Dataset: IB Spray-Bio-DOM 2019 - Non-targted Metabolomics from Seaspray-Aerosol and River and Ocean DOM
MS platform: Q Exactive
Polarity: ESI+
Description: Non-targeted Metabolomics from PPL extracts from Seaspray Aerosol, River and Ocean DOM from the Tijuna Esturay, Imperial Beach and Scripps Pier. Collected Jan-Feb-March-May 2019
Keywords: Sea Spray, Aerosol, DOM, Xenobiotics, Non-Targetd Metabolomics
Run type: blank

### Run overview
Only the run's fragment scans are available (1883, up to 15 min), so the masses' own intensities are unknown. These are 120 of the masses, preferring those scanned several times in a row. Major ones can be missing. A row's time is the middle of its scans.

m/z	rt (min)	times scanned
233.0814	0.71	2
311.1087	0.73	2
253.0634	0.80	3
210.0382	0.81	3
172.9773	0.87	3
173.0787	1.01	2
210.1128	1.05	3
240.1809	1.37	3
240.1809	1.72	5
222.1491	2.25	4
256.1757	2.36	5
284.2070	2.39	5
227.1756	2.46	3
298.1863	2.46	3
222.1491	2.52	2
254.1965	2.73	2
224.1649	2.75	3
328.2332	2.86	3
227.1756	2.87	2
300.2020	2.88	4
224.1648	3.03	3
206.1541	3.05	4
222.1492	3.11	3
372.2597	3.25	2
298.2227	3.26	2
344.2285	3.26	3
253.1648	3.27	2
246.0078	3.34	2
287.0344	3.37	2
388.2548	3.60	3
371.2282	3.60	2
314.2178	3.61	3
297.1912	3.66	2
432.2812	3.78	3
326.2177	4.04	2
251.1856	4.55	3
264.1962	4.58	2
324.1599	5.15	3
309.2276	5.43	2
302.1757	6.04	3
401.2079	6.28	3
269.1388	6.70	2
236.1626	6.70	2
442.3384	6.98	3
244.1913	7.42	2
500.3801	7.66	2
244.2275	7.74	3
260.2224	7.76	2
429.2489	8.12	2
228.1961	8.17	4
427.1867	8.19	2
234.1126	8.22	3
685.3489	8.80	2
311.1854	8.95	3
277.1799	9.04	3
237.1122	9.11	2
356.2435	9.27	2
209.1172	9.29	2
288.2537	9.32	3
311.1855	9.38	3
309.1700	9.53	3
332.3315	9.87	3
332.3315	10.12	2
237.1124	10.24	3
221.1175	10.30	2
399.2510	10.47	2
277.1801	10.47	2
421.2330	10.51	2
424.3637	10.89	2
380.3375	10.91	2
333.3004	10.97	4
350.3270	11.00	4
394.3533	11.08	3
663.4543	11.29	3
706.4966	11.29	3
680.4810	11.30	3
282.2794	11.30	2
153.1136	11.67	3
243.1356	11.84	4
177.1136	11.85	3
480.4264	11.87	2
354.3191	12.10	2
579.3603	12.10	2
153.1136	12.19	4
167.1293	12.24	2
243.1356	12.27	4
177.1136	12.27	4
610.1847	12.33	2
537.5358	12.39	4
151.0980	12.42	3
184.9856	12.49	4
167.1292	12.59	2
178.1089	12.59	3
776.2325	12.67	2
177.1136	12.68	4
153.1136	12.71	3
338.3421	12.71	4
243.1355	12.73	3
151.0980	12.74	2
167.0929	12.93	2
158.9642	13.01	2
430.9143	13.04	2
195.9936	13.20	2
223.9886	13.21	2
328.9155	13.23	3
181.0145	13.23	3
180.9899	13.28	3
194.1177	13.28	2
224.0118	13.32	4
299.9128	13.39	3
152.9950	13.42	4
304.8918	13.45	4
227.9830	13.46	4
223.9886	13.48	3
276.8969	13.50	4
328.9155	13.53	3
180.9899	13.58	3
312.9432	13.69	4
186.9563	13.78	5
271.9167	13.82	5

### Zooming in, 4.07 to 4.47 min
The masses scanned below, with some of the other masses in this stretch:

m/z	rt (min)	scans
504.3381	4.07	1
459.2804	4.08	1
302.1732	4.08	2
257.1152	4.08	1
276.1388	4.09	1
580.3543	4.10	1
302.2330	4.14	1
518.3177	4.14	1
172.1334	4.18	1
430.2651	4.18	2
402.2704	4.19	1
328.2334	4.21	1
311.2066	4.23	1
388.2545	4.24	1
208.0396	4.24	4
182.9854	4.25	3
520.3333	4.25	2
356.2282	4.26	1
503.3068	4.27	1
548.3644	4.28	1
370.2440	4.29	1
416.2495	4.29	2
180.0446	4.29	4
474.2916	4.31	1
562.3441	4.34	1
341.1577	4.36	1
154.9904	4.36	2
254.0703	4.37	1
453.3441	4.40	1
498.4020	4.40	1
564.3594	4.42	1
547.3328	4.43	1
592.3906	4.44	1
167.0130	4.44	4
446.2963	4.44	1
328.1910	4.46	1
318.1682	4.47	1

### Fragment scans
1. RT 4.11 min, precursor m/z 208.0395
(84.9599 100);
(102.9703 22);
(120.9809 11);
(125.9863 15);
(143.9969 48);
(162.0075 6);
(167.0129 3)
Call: Probably not a sample metabolite as such: calcium adduct ion, CaC7H10N3O2+.

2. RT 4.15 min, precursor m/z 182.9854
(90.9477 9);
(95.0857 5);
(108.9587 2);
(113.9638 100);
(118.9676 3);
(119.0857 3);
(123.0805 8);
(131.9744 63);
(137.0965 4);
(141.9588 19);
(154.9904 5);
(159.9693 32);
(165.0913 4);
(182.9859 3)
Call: Probably not a sample metabolite as such: iron adduct ion, FeC5H7N2O2+. This scan alone may not settle the call.

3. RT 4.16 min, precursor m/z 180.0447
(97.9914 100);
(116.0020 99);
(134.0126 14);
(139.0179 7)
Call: Probably not a sample metabolite as such: calcium adduct ion, CaC6H10N3O+.

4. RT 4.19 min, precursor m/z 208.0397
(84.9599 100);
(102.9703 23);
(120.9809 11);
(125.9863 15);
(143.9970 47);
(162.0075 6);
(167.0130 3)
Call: Probably not a sample metabolite as such: calcium adduct ion, CaC7H10N3O2+.

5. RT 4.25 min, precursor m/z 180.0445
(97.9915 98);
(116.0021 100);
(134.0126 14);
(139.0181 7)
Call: Probably not a sample metabolite as such: calcium adduct ion, CaC6H10N3O+.

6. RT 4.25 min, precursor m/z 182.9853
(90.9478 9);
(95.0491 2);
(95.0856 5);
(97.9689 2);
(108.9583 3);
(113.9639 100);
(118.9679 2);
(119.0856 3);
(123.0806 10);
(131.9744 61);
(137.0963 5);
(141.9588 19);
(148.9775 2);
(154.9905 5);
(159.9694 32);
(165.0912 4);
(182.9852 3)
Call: Probably not a sample metabolite as such: iron adduct ion, FeC5H7N2O2+. This scan alone may not settle the call.

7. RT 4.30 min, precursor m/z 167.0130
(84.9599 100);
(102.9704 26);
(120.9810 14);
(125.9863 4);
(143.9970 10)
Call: Likely inorganic or metal-containing ion.

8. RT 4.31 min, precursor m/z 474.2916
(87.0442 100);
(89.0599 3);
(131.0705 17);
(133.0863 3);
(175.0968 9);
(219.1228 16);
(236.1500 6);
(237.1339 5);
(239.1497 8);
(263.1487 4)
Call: C20H44NO11+; most likely C20H40O11 as [M+NH4]+. No structure assigned. Likely class: Organooxygen compounds.
Peaks: 239.1497 C10H23O6+; 237.1339 C10H21O6+; 236.1500 C10H22NO5+; 219.1228 C10H19O5+; 175.0968 C8H15O4+; 131.0705 C6H11O3+; 87.0442 C4H7O2+
Ranked candidates for C20H40O11 [M+NH4]+: 0.23 CC(=O)OCCOCCOCCOCCOCCOCCOCCOCCOCCO (in silico); 0.77 not listed

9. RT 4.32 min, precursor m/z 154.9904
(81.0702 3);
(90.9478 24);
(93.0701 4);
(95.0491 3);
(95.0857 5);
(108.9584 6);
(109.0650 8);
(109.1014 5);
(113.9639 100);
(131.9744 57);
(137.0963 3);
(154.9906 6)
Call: Probably not a sample metabolite as such: iron adduct ion, FeC4H7N2O+.

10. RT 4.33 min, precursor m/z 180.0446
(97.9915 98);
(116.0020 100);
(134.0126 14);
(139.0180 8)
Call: Probably not a sample metabolite as such: calcium adduct ion, CaC6H10N3O+.

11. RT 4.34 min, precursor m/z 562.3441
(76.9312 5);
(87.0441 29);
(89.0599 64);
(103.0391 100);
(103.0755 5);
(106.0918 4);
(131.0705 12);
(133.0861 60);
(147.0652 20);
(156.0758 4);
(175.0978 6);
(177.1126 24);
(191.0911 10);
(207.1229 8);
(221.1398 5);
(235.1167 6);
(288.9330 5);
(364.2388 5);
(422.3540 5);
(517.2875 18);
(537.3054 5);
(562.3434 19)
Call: C24H52NO13+; most likely C24H48O13 as [M+NH4]+. No structure assigned.
Peaks: 562.3434 precursor; 517.2875 C22H45O13+ loss of C2H7N; 207.1229 C9H19O5+; 191.0911 C8H15O5+; 177.1126 C8H17O4+; 147.0652 C6H11O4+; 133.0861 C6H13O3+; 131.0705 C6H11O3+; 103.0755 C5H11O2+; 103.0391 C4H7O3+; 89.0599 C4H9O2+; 87.0441 C4H7O2+
Ranked candidates for C24H48O13 [M+NH4]+: 0.19 CCOC(=O)COCCOCCOCCOCCOCCOCCOCCOCCOCCOCCO (in silico); 0.03 COC(=O)CCOCCOCCOCCOCCOCCOCCOCCOCCOCCOCCO; 0.78 not listed

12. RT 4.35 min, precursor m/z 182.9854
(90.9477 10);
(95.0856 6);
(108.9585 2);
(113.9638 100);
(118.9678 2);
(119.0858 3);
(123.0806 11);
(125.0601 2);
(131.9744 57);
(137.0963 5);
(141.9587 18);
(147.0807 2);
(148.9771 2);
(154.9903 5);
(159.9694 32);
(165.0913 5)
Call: Probably not a sample metabolite as such: iron adduct ion, FeC5H7N2O2+. This scan alone may not settle the call.

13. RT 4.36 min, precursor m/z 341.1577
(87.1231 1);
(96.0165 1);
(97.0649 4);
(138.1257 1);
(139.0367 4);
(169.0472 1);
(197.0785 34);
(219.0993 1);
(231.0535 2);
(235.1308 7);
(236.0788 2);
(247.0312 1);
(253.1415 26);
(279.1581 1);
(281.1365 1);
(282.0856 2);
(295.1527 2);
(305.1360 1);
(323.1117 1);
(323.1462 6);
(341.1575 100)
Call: Ion formula probably C15H26NaO7+.
Peaks: 341.1575 precursor; 323.1462 C15H24NaO6+ loss of H2O; 295.1527 C14H24NaO5+ loss of CH2O2; 281.1365 C13H22NaO5+ loss of C2H4O2; 253.1415 C12H22NaO4+ loss of C3H4O3; 235.1308 C12H20NaO3+ loss of C3H6O4; 197.0785 C8H14NaO4+ loss of C7H12O3; 169.0472 C6H10NaO4+ loss of C9H16O3; 139.0367 C5H8NaO3+; 97.0649 C6H9O+

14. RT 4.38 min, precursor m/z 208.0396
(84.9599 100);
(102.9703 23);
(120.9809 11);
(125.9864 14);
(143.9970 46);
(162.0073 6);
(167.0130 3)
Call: Probably not a sample metabolite as such: calcium adduct ion, CaC7H10N3O2+.

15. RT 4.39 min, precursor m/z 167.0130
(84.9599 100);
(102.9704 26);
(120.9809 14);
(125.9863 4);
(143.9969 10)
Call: Likely inorganic or metal-containing ion.

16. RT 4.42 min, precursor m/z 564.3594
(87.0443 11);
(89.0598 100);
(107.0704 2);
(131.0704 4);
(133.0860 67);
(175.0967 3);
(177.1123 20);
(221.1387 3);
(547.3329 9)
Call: [M+NH4]+, C24H50O13, OCCOCCOCCOCCOCCOCCOCCOCCOCCOCCOCCOCCO, dodecaethylene glycol [level 2].
Peaks: 547.3329 C24H51O13+ loss of NH3; 221.1387 C10H21O5+ (*CCOCCOCCOCCOCCO); 177.1123 C8H17O4+ (*CCOCCOCCOCCO); 175.0967 C8H15O4+; 133.0860 C6H13O3+ (*CCOCCOCCO); 131.0704 C6H11O3+; 89.0598 C4H9O2+ (*CCOCCO); 87.0443 C4H7O2+

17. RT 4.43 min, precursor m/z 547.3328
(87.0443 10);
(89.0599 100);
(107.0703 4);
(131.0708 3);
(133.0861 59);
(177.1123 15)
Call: Comes out with scan 16, and together they fit one molecule, C24H50O13, as [M+NH4]+ there and [M+H]+ here. Likely dodecaethylene glycol, OCCOCCOCCOCCOCCOCCOCCOCCOCCOCCOCCOCCO (C24H50O13, [M+H]+).
Peaks: 177.1123 C8H17O4+ (*CCOCCOCCOCCO); 133.0861 C6H13O3+ (*CCOCCOCCO); 89.0599 C4H9O2+ (*CCOCCO); 87.0443 C4H7O2+
Ranked candidates for C24H50O13 [M+H]+: 0.84 dodecaethylene glycol, OCCOCCOCCOCCOCCOCCOCCOCCOCCOCCOCCOCCO; 0.16 not listed

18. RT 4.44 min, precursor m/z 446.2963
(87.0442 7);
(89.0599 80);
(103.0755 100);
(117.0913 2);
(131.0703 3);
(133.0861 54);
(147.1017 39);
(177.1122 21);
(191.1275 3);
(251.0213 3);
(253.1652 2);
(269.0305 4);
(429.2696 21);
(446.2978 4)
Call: C19H44NO10+; most likely C19H40O10 as [M+NH4]+. No structure assigned.
Peaks: 446.2978 precursor; 429.2696 C19H41O10+ loss of NH3; 177.1122 C8H17O4+; 147.1017 C7H15O3+; 133.0861 C6H13O3+; 103.0755 C5H11O2+; 89.0599 C4H9O2+; 87.0442 C4H7O2+
Ranked candidates for C19H40O10 [M+NH4]+: 0.50 nonaethylene glycol monomethyl ether, COCCOCCOCCOCCOCCOCCOCCOCCOCCO; 0.50 not listed

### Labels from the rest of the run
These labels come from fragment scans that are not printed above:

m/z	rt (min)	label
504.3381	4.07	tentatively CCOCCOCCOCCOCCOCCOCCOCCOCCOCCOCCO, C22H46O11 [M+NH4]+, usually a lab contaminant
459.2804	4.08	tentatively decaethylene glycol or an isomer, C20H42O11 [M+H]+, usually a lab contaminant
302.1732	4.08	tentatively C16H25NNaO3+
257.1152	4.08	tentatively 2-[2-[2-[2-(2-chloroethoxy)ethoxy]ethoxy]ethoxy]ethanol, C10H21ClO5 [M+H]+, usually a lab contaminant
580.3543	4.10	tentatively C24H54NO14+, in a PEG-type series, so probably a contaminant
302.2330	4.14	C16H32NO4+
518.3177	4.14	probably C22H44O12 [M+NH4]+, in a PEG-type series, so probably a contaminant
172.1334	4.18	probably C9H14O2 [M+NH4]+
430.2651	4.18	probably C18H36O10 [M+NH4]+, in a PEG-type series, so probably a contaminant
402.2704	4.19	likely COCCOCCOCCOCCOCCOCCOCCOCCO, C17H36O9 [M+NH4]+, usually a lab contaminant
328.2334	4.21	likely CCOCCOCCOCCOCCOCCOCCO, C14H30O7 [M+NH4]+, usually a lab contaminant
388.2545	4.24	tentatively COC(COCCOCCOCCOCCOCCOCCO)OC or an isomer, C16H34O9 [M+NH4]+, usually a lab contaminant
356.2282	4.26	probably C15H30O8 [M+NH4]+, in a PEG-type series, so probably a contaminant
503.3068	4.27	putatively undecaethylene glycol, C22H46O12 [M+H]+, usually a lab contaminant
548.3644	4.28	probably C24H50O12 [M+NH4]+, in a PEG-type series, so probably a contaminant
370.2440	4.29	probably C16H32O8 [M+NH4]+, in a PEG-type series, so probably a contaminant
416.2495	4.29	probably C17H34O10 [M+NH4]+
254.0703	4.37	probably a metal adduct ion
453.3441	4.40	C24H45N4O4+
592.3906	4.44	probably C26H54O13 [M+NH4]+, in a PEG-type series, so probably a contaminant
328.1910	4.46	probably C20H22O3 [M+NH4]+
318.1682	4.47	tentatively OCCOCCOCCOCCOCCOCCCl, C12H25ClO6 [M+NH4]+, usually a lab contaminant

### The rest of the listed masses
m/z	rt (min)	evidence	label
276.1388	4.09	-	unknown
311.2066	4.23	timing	probably [M+H]+ of the molecule that gives 328.2334 (likely CCOCCOCCOCCOCCOCCOCCO), usually a lab contaminant
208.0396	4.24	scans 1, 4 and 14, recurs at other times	probably a calcium adduct ion (perhaps background, or a peak's tail)
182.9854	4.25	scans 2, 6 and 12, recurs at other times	probably an iron adduct ion (perhaps background, or a peak's tail)
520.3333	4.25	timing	probably [M+NH4]+ of the molecule that gives 503.3068 (putatively undecaethylene glycol), usually a lab contaminant
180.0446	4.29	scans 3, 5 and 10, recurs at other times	probably a calcium adduct ion (perhaps background, or a peak's tail)
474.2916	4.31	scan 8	probably C20H40O11 [M+NH4]+, in a PEG-type series, so probably a contaminant
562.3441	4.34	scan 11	probably C24H48O13 [M+NH4]+, in a PEG-type series, so probably a contaminant
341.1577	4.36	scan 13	tentatively C15H26NaO7+
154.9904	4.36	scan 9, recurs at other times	probably an iron adduct ion (perhaps background, or a peak's tail)
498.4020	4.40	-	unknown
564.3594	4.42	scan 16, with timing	probably [M+NH4]+ of the molecule that gives 547.3328 (likely dodecaethylene glycol), usually a lab contaminant
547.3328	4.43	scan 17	likely dodecaethylene glycol, C24H50O13 [M+H]+, usually a lab contaminant
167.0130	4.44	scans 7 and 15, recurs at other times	probably an inorganic or metal-containing ion (perhaps background, or a peak's tail)
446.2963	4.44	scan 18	probably C19H40O10 [M+NH4]+, in a PEG-type series, so probably a contaminant

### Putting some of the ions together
- At 4.21 min, 2 masses probably come from one molecule, likely CCOCCOCCOCCOCCOCCOCCO (C14H30O7), usually a lab contaminant: 328.2334 [M+NH4]+ and 311.2066 [M+H]+.
- At 4.27 min, 2 masses probably come from one molecule, putatively undecaethylene glycol (C22H46O12), usually a lab contaminant: 503.3068 [M+H]+ and 520.3333 [M+NH4]+.
- At 4.43 min, 2 masses probably come from one molecule, likely dodecaethylene glycol (C24H50O13), usually a lab contaminant: 547.3328 [M+H]+ and 564.3594 [M+NH4]+.